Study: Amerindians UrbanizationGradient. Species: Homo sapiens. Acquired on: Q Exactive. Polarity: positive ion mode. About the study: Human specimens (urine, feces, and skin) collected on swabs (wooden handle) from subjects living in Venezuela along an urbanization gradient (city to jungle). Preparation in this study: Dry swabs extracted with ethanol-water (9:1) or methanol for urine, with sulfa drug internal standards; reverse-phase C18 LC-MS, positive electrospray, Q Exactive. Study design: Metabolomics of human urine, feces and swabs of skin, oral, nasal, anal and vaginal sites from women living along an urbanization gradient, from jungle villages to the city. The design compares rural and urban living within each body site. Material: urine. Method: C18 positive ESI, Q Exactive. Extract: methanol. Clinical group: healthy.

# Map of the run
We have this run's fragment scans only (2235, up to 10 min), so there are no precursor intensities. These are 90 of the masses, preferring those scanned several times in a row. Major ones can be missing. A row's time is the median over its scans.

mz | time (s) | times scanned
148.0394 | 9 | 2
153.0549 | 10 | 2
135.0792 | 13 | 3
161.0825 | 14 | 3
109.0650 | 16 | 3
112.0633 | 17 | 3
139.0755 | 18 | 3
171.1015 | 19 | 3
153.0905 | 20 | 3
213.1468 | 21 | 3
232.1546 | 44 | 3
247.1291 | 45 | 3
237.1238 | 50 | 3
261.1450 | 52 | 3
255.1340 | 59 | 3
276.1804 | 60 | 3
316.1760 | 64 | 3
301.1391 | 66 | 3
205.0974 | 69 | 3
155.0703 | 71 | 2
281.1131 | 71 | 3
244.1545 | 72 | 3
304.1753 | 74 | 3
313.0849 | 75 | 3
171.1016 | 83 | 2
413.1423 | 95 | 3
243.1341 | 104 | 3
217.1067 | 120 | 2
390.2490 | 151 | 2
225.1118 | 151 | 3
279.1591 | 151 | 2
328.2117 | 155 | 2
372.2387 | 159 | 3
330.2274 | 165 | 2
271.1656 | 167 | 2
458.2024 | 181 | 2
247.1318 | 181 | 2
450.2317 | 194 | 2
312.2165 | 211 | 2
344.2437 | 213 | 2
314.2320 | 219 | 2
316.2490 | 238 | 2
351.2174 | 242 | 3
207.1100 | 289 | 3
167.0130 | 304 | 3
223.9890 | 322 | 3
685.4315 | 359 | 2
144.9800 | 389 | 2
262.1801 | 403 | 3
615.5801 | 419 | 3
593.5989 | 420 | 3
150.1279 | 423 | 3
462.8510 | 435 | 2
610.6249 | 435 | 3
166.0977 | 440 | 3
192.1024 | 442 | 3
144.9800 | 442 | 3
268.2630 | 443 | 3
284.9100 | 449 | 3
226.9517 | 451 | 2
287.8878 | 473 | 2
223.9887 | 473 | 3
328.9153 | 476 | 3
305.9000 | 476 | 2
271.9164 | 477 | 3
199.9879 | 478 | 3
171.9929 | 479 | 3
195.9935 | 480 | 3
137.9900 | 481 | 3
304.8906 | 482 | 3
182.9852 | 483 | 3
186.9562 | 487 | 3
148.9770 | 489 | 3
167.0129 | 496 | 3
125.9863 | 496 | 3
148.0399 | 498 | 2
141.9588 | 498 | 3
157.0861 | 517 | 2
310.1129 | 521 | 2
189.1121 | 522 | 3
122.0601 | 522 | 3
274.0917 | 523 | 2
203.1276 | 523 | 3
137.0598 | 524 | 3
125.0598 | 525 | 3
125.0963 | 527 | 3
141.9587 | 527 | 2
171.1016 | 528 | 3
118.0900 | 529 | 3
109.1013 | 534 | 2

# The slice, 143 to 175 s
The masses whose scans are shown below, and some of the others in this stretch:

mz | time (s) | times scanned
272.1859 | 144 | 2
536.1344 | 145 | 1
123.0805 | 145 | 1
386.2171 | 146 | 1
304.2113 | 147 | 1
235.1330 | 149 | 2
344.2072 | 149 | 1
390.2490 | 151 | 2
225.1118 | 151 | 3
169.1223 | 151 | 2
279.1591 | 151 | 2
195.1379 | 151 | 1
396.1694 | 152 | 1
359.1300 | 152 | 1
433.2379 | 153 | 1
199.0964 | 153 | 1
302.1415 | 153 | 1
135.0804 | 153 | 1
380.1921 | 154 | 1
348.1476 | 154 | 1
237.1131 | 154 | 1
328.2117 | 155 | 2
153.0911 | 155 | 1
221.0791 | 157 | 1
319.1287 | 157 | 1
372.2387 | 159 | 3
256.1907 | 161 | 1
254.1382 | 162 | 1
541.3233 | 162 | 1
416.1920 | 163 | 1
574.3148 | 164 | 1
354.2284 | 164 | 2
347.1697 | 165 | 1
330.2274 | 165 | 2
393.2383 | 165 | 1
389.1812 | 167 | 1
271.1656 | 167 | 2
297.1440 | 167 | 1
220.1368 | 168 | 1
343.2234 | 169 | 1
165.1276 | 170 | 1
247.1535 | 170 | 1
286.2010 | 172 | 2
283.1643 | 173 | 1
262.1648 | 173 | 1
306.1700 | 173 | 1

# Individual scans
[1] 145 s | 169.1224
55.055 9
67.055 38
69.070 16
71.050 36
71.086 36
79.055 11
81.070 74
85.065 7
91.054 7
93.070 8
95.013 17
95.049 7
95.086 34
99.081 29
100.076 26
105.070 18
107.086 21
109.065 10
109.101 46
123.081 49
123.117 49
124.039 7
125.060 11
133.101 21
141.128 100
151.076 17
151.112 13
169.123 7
Ion formula C10H17O2+; adduct and structure open. Estimated probability 1.00.
Peak assignments:
  m/z 55.055 C4H7+
  m/z 67.055 C5H7+
  m/z 69.070 C5H9+
  m/z 71.050 C4H7O+
  m/z 71.086 C5H11+
  m/z 79.055 C6H7+
  m/z 81.070 C6H9+
  m/z 85.065 C5H9O+
  m/z 91.054 C7H7+
  m/z 93.070 C7H9+
  m/z 95.049 C6H7O+
  m/z 95.086 C7H11+
  m/z 99.081 C6H11O+
  m/z 105.070 C8H9+
  m/z 107.086 C8H11+
  m/z 109.065 C7H9O+
  m/z 109.101 C8H13+
  m/z 123.081 C8H11O+
  m/z 123.117 C9H15+
  m/z 125.060 C7H9O2+
  m/z 133.101 C10H13+
  m/z 141.128 C9H17O+
  m/z 151.112 C10H15O+
  m/z 169.123 precursor

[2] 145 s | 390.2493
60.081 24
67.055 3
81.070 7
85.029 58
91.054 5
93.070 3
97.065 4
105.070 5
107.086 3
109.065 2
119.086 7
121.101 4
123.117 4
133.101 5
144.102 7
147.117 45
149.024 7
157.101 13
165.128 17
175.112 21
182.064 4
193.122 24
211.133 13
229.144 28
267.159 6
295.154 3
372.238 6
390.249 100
Likely formula C19H35NO7 ([M+H]+, ion C19H36NO7+). Estimated probability 0.98.
Peak assignments:
  m/z 60.081 C3H10N+
  m/z 67.055 C5H7+
  m/z 81.070 C6H9+
  m/z 85.029 C4H5O2+
  m/z 91.054 C7H7+
  m/z 93.070 C7H9+
  m/z 97.065 C6H9O+
  m/z 105.070 C8H9+
  m/z 107.086 C8H11+
  m/z 109.065 C7H9O+
  m/z 119.086 C9H11+
  m/z 121.101 C9H13+
  m/z 123.117 C9H15+
  m/z 133.101 C10H13+
  m/z 144.102 C7H14NO2+
  m/z 147.117 C11H15+
  m/z 149.024 C8H5O3+
  m/z 157.101 C12H13+
  m/z 165.128 C11H17O+
  m/z 175.112 C12H15O+
  m/z 193.122 C12H17O2+
  m/z 211.133 C12H19O3+
  m/z 229.144 C12H21O4+
  m/z 295.154 C16H23O5+
  m/z 372.238 C19H34NO6+
  m/z 390.249 precursor

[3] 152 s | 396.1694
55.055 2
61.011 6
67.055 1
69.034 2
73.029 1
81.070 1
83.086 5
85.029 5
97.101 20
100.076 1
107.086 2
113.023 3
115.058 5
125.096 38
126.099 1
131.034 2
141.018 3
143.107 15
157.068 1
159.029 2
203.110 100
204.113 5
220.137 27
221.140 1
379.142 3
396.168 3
Best ion formula, uncertain: C16H30NO8S+. Estimated probability 0.78.
Peak assignments:
  m/z 61.011 C2H5S+
  m/z 83.086 C6H11+
  m/z 85.029 C4H5O2+
  m/z 97.101 C7H13+
  m/z 115.058 C6H11S+
  m/z 125.096 C8H13O+
  m/z 143.107 C8H15O2+
  m/z 203.110 C10H19O2S+
  m/z 220.137 C10H22NO2S+
  m/z 396.168 precursor

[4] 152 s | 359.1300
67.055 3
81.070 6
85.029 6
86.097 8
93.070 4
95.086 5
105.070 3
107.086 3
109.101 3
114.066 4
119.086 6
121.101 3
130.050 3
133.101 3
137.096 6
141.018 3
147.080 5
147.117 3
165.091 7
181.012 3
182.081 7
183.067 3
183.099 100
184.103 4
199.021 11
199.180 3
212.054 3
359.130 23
Likely formula C14H24O9 ([M+Na]+, ion C14H24NaO9+). Estimated probability 0.92.
Peak assignments:
  m/z 81.070 C6H9+
  m/z 85.029 C4H5O2+
  m/z 93.070 C7H9+
  m/z 95.086 C7H11+
  m/z 119.086 C9H11+
  m/z 137.096 C9H13O+
  m/z 147.080 C10H11O+
  m/z 165.091 C10H13O2+
  m/z 183.099 C8H16NaO3+
  m/z 199.021 C6H8NaO6+
  m/z 359.130 precursor

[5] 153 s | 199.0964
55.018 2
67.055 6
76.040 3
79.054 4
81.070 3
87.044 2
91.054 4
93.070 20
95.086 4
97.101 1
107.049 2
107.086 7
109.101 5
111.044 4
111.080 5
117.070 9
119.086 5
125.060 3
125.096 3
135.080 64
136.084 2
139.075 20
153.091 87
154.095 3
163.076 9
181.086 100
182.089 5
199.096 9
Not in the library, but it fragments like a known compound (CC(C(=O)O)=C1CCC2(C)CCC(O)C(C)C2C1=O) offset by -68.0626 = -C5H8. Likely C10H14O4, observed as [M+H]+. Probably a prenyl unit removed; the site is not known. The formula is firmer than the structure.
Peak assignments:
  m/z 55.018 C3H3O+
  m/z 67.055 C5H7+
  m/z 79.054 C6H7+
  m/z 81.070 C6H9+
  m/z 91.054 C7H7+
  m/z 93.070 C7H9+
  m/z 95.086 C7H11+
  m/z 107.049 C7H7O+
  m/z 107.086 C8H11+
  m/z 109.101 C8H13+
  m/z 111.080 C7H11O+
  m/z 117.070 C9H9+
  m/z 119.086 C9H11+
  m/z 125.096 C8H13O+
  m/z 135.080 C9H11O+
  m/z 139.075 C8H11O2+
  m/z 153.091 C9H13O2+
  m/z 163.076 C10H11O2+
  m/z 181.086 C10H13O3+
  m/z 199.096 precursor

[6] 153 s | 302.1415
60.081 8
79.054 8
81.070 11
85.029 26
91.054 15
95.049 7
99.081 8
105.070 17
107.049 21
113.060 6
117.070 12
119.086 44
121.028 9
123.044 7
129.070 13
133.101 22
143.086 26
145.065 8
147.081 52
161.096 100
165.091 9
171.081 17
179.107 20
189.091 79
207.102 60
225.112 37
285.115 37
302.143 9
Ion formula C14H24NO4S+; adduct and structure open. Estimated probability 0.92.
Peak assignments:
  m/z 79.054 C6H7+
  m/z 81.070 C6H9+
  m/z 85.029 C4H5O2+
  m/z 91.054 C7H7+
  m/z 95.049 C6H7O+
  m/z 99.081 C6H11O+
  m/z 105.070 C8H9+
  m/z 107.049 C7H7O+
  m/z 113.060 C6H9O2+
  m/z 117.070 C9H9+
  m/z 119.086 C9H11+
  m/z 121.028 C7H5O2+
  m/z 123.044 C7H7O2+
  m/z 129.070 C10H9+
  m/z 133.101 C10H13+
  m/z 143.086 C11H11+
  m/z 145.065 C10H9O+
  m/z 147.081 C10H11O+
  m/z 161.096 C11H13O+
  m/z 165.091 C10H13O2+
  m/z 171.081 C12H11O+
  m/z 179.107 C11H15O2+
  m/z 189.091 C12H13O2+
  m/z 207.102 C12H15O3+
  m/z 225.112 C12H17O4+
  m/z 285.115 C14H21O4S+
  m/z 302.143 precursor

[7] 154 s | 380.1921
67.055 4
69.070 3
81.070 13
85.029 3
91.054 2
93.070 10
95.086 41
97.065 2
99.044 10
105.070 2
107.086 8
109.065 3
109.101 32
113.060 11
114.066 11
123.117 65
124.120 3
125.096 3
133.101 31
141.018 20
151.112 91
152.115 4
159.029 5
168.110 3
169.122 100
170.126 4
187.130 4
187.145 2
Likely formula C16H26O9 ([M+NH4]+, ion C16H30NO9+). Estimated probability 0.97.
Peak assignments:
  m/z 81.070 C6H9+
  m/z 93.070 C7H9+
  m/z 95.086 C7H11+
  m/z 99.044 C5H7O2+
  m/z 107.086 C8H11+
  m/z 109.101 C8H13+
  m/z 113.060 C6H9O2+
  m/z 123.117 C9H15+
  m/z 133.101 C10H13+
  m/z 141.018 C6H5O4+
  m/z 151.112 C10H15O+
  m/z 159.029 C6H7O5+
  m/z 169.122 C10H17O2+

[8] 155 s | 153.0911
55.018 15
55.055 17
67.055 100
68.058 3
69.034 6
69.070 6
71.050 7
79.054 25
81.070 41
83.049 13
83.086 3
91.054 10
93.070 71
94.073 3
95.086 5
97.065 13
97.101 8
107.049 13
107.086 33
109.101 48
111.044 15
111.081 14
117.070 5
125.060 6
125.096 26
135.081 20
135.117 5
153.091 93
Ion formula C9H13O2+; adduct and structure open. Estimated probability 1.00.
Peak assignments:
  m/z 55.018 C3H3O+
  m/z 55.055 C4H7+
  m/z 67.055 C5H7+
  m/z 69.034 C4H5O+
  m/z 69.070 C5H9+
  m/z 71.050 C4H7O+
  m/z 79.054 C6H7+
  m/z 81.070 C6H9+
  m/z 83.049 C5H7O+
  m/z 91.054 C7H7+
  m/z 93.070 C7H9+
  m/z 95.086 C7H11+
  m/z 97.065 C6H9O+
  m/z 97.101 C7H13+
  m/z 107.049 C7H7O+
  m/z 107.086 C8H11+
  m/z 109.101 C8H13+
  m/z 111.044 C6H7O2+
  m/z 111.081 C7H11O+
  m/z 117.070 C9H9+
  m/z 125.060 C7H9O2+
  m/z 125.096 C8H13O+
  m/z 135.081 C9H11O+
  m/z 153.091 precursor

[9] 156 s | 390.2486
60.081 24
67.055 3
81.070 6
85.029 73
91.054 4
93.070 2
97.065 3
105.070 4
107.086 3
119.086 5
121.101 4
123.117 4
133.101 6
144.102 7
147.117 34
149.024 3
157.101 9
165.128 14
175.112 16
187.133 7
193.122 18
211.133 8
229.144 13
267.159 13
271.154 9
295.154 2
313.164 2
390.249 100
Likely formula C19H35NO7 ([M+H]+, ion C19H36NO7+). Estimated probability 0.98.
Peak assignments:
  m/z 60.081 C3H10N+
  m/z 81.070 C6H9+
  m/z 85.029 C4H5O2+
  m/z 91.054 C7H7+
  m/z 97.065 C6H9O+
  m/z 105.070 C8H9+
  m/z 119.086 C9H11+
  m/z 121.101 C9H13+
  m/z 123.117 C9H15+
  m/z 133.101 C10H13+
  m/z 144.102 C7H14NO2+
  m/z 147.117 C11H15+
  m/z 149.024 C8H5O3+
  m/z 157.101 C12H13+
  m/z 165.128 C11H17O+
  m/z 175.112 C12H15O+
  m/z 187.133 C10H19O3+
  m/z 193.122 C12H17O2+
  m/z 211.133 C12H19O3+
  m/z 229.144 C12H21O4+
  m/z 271.154 C14H23O5+
  m/z 390.249 precursor

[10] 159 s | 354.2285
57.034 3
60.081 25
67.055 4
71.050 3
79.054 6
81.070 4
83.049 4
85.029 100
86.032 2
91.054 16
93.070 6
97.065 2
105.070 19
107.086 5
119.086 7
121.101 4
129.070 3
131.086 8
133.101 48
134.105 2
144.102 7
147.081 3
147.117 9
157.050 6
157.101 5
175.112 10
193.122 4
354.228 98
acylcarnitine; CAR 12:3;O; C19H31NO5; [M+H]+.
Peak assignments:
  m/z 60.081 C3H10N+
  m/z 79.054 C6H7+
  m/z 83.049 C5H7O+
  m/z 85.029 C4H5O2+
  m/z 91.054 C7H7+
  m/z 93.070 C7H9+
  m/z 105.070 C8H9+
  m/z 107.086 C8H11+
  m/z 119.086 C9H11+
  m/z 131.086 C10H11+
  m/z 133.101 C10H13+
  m/z 144.102 C7H14NO2+
  m/z 147.117 C11H15+
  m/z 157.050 C7H9O4+
  m/z 157.101 C12H13+
  m/z 175.112 C12H15O+
  m/z 193.122 C12H17O2+
  m/z 354.228 precursor

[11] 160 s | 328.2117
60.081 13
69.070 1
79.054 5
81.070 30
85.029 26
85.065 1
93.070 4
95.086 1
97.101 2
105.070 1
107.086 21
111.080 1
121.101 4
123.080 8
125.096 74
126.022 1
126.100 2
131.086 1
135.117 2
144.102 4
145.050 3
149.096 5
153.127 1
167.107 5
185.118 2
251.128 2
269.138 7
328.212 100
Ion formula C17H30NO5+; adduct and structure open. Estimated probability 0.98.
Peak assignments:
  m/z 60.081 C3H10N+
  m/z 79.054 C6H7+
  m/z 81.070 C6H9+
  m/z 85.029 C4H5O2+
  m/z 93.070 C7H9+
  m/z 107.086 C8H11+
  m/z 121.101 C9H13+
  m/z 123.080 C8H11O+
  m/z 125.096 C8H13O+
  m/z 144.102 C7H14NO2+
  m/z 149.096 C10H13O+
  m/z 167.107 C10H15O2+
  m/z 269.138 C14H21O5+
  m/z 328.212 precursor

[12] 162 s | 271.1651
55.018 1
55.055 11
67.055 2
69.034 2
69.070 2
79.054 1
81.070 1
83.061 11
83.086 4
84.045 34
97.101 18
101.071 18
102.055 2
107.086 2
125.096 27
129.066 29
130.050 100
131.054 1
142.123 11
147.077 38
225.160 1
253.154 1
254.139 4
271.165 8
Ion formula C13H23N2O4+; adduct and structure open. Estimated probability 1.00. Likely class: Carboxylic acids and derivatives.
Peak assignments:
  m/z 55.055 C4H7+
  m/z 83.061 C4H7N2+
  m/z 83.086 C6H11+
  m/z 84.045 C4H6NO+
  m/z 97.101 C7H13+
  m/z 101.071 C4H9N2O+
  m/z 125.096 C8H13O+
  m/z 129.066 C5H9N2O2+
  m/z 130.050 C5H8NO3+
  m/z 142.123 C8H16NO+
  m/z 147.077 C5H11N2O3+
  m/z 254.139 C13H20NO4+
  m/z 271.165 precursor

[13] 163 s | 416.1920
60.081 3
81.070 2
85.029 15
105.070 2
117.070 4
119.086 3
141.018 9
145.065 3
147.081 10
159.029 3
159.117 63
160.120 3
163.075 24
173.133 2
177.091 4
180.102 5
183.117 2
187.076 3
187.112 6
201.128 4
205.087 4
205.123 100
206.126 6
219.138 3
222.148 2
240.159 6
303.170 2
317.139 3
Likely formula C19H26O9 ([M+NH4]+, ion C19H30NO9+). Estimated probability 0.97.
Peak assignments:
  m/z 85.029 C4H5O2+
  m/z 117.070 C9H9+
  m/z 141.018 C6H5O4+
  m/z 147.081 C10H11O+
  m/z 159.117 C12H15+
  m/z 163.075 C10H11O2+
  m/z 180.102 C10H14NO2+
  m/z 187.112 C13H15O+
  m/z 201.128 C14H17O+
  m/z 205.123 C13H17O2+
  m/z 240.159 C13H22NO3+

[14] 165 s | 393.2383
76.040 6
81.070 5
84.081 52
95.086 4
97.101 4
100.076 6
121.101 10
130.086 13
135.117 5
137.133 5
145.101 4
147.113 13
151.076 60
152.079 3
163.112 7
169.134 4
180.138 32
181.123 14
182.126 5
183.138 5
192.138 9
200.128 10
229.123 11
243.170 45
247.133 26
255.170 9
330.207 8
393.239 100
Likely formula C21H32N2O5 ([M+H]+, ion C21H33N2O5+). Estimated probability 0.75.
Peak assignments:
  m/z 76.040 C2H6NO2+
  m/z 81.070 C6H9+
  m/z 84.081 C5H10N+
  m/z 95.086 C7H11+
  m/z 97.101 C7H13+
  m/z 100.076 C5H10NO+
  m/z 121.101 C9H13+
  m/z 130.086 C6H12NO2+
  m/z 135.117 C10H15+
  m/z 137.133 C10H17+
  m/z 145.101 C11H13+
  m/z 147.113 C6H15N2O2+
  m/z 151.076 C9H11O2+
  m/z 163.112 C11H15O+
  m/z 169.134 C9H17N2O+
  m/z 180.138 C11H18NO+
  m/z 181.123 C11H17O2+
  m/z 183.138 C11H19O2+
  m/z 192.138 C12H18NO+
  m/z 200.128 C10H18NO3+
  m/z 229.123 C15H17O2+
  m/z 243.170 C12H23N2O3+
  m/z 247.133 C15H19O3+
  m/z 255.170 C13H23N2O3+
  m/z 330.207 C20H28NO3+
  m/z 393.239 precursor

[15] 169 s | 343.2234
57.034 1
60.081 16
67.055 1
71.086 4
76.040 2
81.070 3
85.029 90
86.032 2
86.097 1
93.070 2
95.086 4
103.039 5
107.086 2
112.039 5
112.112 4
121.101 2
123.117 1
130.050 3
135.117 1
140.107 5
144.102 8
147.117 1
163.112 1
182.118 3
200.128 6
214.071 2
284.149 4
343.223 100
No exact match. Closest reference: CAR 8:1 ([M+H]+ 286.2013), shifted by +57.0215 (+C2H3NO). So [M+H]+ of C17H30N2O5. The scaffold is a hypothesis.
Peak assignments:
  m/z 60.081 C3H10N+
  m/z 85.029 C4H5O2+
  m/z 112.039 C5H6NO2+
  m/z 130.050 C5H8NO3+
  m/z 144.102 C7H14NO2+
  m/z 182.118 C10H16NO2+
  m/z 200.128 C10H18NO3+
  m/z 284.149 C14H22NO5+
  m/z 343.223 precursor

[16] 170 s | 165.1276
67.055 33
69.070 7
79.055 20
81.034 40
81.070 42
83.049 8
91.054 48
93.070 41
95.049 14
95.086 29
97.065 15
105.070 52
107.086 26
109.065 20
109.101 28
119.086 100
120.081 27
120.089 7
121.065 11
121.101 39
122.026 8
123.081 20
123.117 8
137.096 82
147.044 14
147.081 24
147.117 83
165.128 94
Formula only (level 4): ion C11H17O+; adduct uncertain.
Peak assignments:
  m/z 67.055 C5H7+
  m/z 69.070 C5H9+
  m/z 79.055 C6H7+
  m/z 81.034 C5H5O+
  m/z 81.070 C6H9+
  m/z 83.049 C5H7O+
  m/z 91.054 C7H7+
  m/z 93.070 C7H9+
  m/z 95.049 C6H7O+
  m/z 95.086 C7H11+
  m/z 97.065 C6H9O+
  m/z 105.070 C8H9+
  m/z 107.086 C8H11+
  m/z 109.065 C7H9O+
  m/z 109.101 C8H13+
  m/z 119.086 C9H11+
  m/z 121.065 C8H9O+
  m/z 121.101 C9H13+
  m/z 123.081 C8H11O+
  m/z 123.117 C9H15+
  m/z 137.096 C9H13O+
  m/z 147.117 C11H15+
  m/z 165.128 precursor

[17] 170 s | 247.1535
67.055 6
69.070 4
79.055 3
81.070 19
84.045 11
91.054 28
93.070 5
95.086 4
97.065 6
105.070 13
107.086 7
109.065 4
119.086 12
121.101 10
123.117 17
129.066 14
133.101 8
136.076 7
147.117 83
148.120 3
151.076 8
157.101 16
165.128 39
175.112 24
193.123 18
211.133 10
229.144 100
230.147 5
Likely formula C12H22O5 ([M+H]+, ion C12H23O5+). Estimated probability 0.99.
Peak assignments:
  m/z 67.055 C5H7+
  m/z 69.070 C5H9+
  m/z 81.070 C6H9+
  m/z 91.054 C7H7+
  m/z 93.070 C7H9+
  m/z 97.065 C6H9O+
  m/z 105.070 C8H9+
  m/z 107.086 C8H11+
  m/z 109.065 C7H9O+
  m/z 119.086 C9H11+
  m/z 121.101 C9H13+
  m/z 123.117 C9H15+
  m/z 133.101 C10H13+
  m/z 147.117 C11H15+
  m/z 151.076 C9H11O2+
  m/z 157.101 C12H13+
  m/z 165.128 C11H17O+
  m/z 175.112 C12H15O+
  m/z 193.123 C12H17O2+
  m/z 211.133 C12H19O3+
  m/z 229.144 C12H21O4+
Ranked candidates for C12H22O5 [M+H]+:
  3-hydroxydodecanedioic acid, O=C(O)CCCCCCCCC(O)CC(=O)O 0.43
  6-hydroxydodecanedioic acid, O=C(O)CCCCCC(O)CCCCC(=O)O 0.08
  5-hydroxydodecanedioic acid, O=C(O)CCCCCCC(O)CCCC(=O)O 0.05
  none of these 0.44

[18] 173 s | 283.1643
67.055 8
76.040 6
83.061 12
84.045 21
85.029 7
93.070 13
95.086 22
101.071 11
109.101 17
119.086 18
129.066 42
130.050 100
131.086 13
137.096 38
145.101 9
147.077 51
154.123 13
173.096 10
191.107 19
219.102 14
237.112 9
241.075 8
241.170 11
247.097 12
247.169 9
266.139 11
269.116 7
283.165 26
Ion formula C14H23N2O4+; adduct and structure open. Estimated probability 0.99. Likely class: Carboxylic acids and derivatives.
Peak assignments:
  m/z 67.055 C5H7+
  m/z 76.040 C2H6NO2+
  m/z 83.061 C4H7N2+
  m/z 84.045 C4H6NO+
  m/z 85.029 C4H5O2+
  m/z 93.070 C7H9+
  m/z 95.086 C7H11+
  m/z 101.071 C4H9N2O+
  m/z 109.101 C8H13+
  m/z 119.086 C9H11+
  m/z 129.066 C5H9N2O2+
  m/z 130.050 C5H8NO3+
  m/z 131.086 C10H11+
  m/z 137.096 C9H13O+
  m/z 145.101 C11H13+
  m/z 147.077 C5H11N2O3+
  m/z 154.123 C9H16NO+
  m/z 173.096 C12H13O+
  m/z 191.107 C12H15O2+
  m/z 219.102 C13H15O3+
  m/z 237.112 C13H17O4+
  m/z 266.139 C14H20NO4+
  m/z 283.165 precursor

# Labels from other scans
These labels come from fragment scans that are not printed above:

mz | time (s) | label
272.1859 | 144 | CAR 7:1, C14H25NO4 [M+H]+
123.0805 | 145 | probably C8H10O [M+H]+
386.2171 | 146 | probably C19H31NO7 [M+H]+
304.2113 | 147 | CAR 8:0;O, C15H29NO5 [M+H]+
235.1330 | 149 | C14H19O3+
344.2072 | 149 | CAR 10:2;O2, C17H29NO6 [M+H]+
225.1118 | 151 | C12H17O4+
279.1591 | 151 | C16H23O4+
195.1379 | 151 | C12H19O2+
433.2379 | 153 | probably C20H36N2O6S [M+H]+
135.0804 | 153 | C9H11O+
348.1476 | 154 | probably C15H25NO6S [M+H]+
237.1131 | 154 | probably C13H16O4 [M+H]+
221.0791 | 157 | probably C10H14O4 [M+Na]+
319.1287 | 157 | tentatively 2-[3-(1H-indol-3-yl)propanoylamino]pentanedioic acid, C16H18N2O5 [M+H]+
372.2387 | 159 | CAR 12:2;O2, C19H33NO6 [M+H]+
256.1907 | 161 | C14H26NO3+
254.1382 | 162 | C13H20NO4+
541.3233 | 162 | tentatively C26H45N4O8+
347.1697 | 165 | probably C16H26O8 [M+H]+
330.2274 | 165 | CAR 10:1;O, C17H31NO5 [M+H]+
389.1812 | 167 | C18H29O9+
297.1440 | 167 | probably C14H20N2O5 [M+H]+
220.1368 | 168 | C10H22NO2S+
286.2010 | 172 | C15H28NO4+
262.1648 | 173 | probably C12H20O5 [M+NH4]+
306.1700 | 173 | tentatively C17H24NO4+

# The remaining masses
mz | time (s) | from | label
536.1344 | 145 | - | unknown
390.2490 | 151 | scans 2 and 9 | probably C19H35NO7 [M+H]+
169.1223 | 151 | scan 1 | C10H17O2+
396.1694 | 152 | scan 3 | tentatively C16H30NO8S+
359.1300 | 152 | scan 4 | probably C14H24O9 [M+Na]+
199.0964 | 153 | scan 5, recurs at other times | probably C10H14O4 [M+H]+ (perhaps background, or a peak's tail)
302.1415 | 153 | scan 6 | C14H24NO4S+
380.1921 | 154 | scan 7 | probably C16H26O9 [M+NH4]+
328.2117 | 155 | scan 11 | C17H30NO5+
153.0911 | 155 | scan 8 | C9H13O2+
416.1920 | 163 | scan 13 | probably C19H26O9 [M+NH4]+
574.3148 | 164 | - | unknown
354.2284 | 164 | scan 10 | CAR 12:3;O, C19H31NO5 [M+H]+
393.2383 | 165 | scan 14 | probably C21H32N2O5 [M+H]+
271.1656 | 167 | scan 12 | C13H23N2O4+
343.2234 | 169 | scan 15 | probably C17H30N2O5 [M+H]+
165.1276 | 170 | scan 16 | C11H17O+
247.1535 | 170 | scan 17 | probably C12H22O5 [M+H]+
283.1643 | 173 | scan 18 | C14H23N2O4+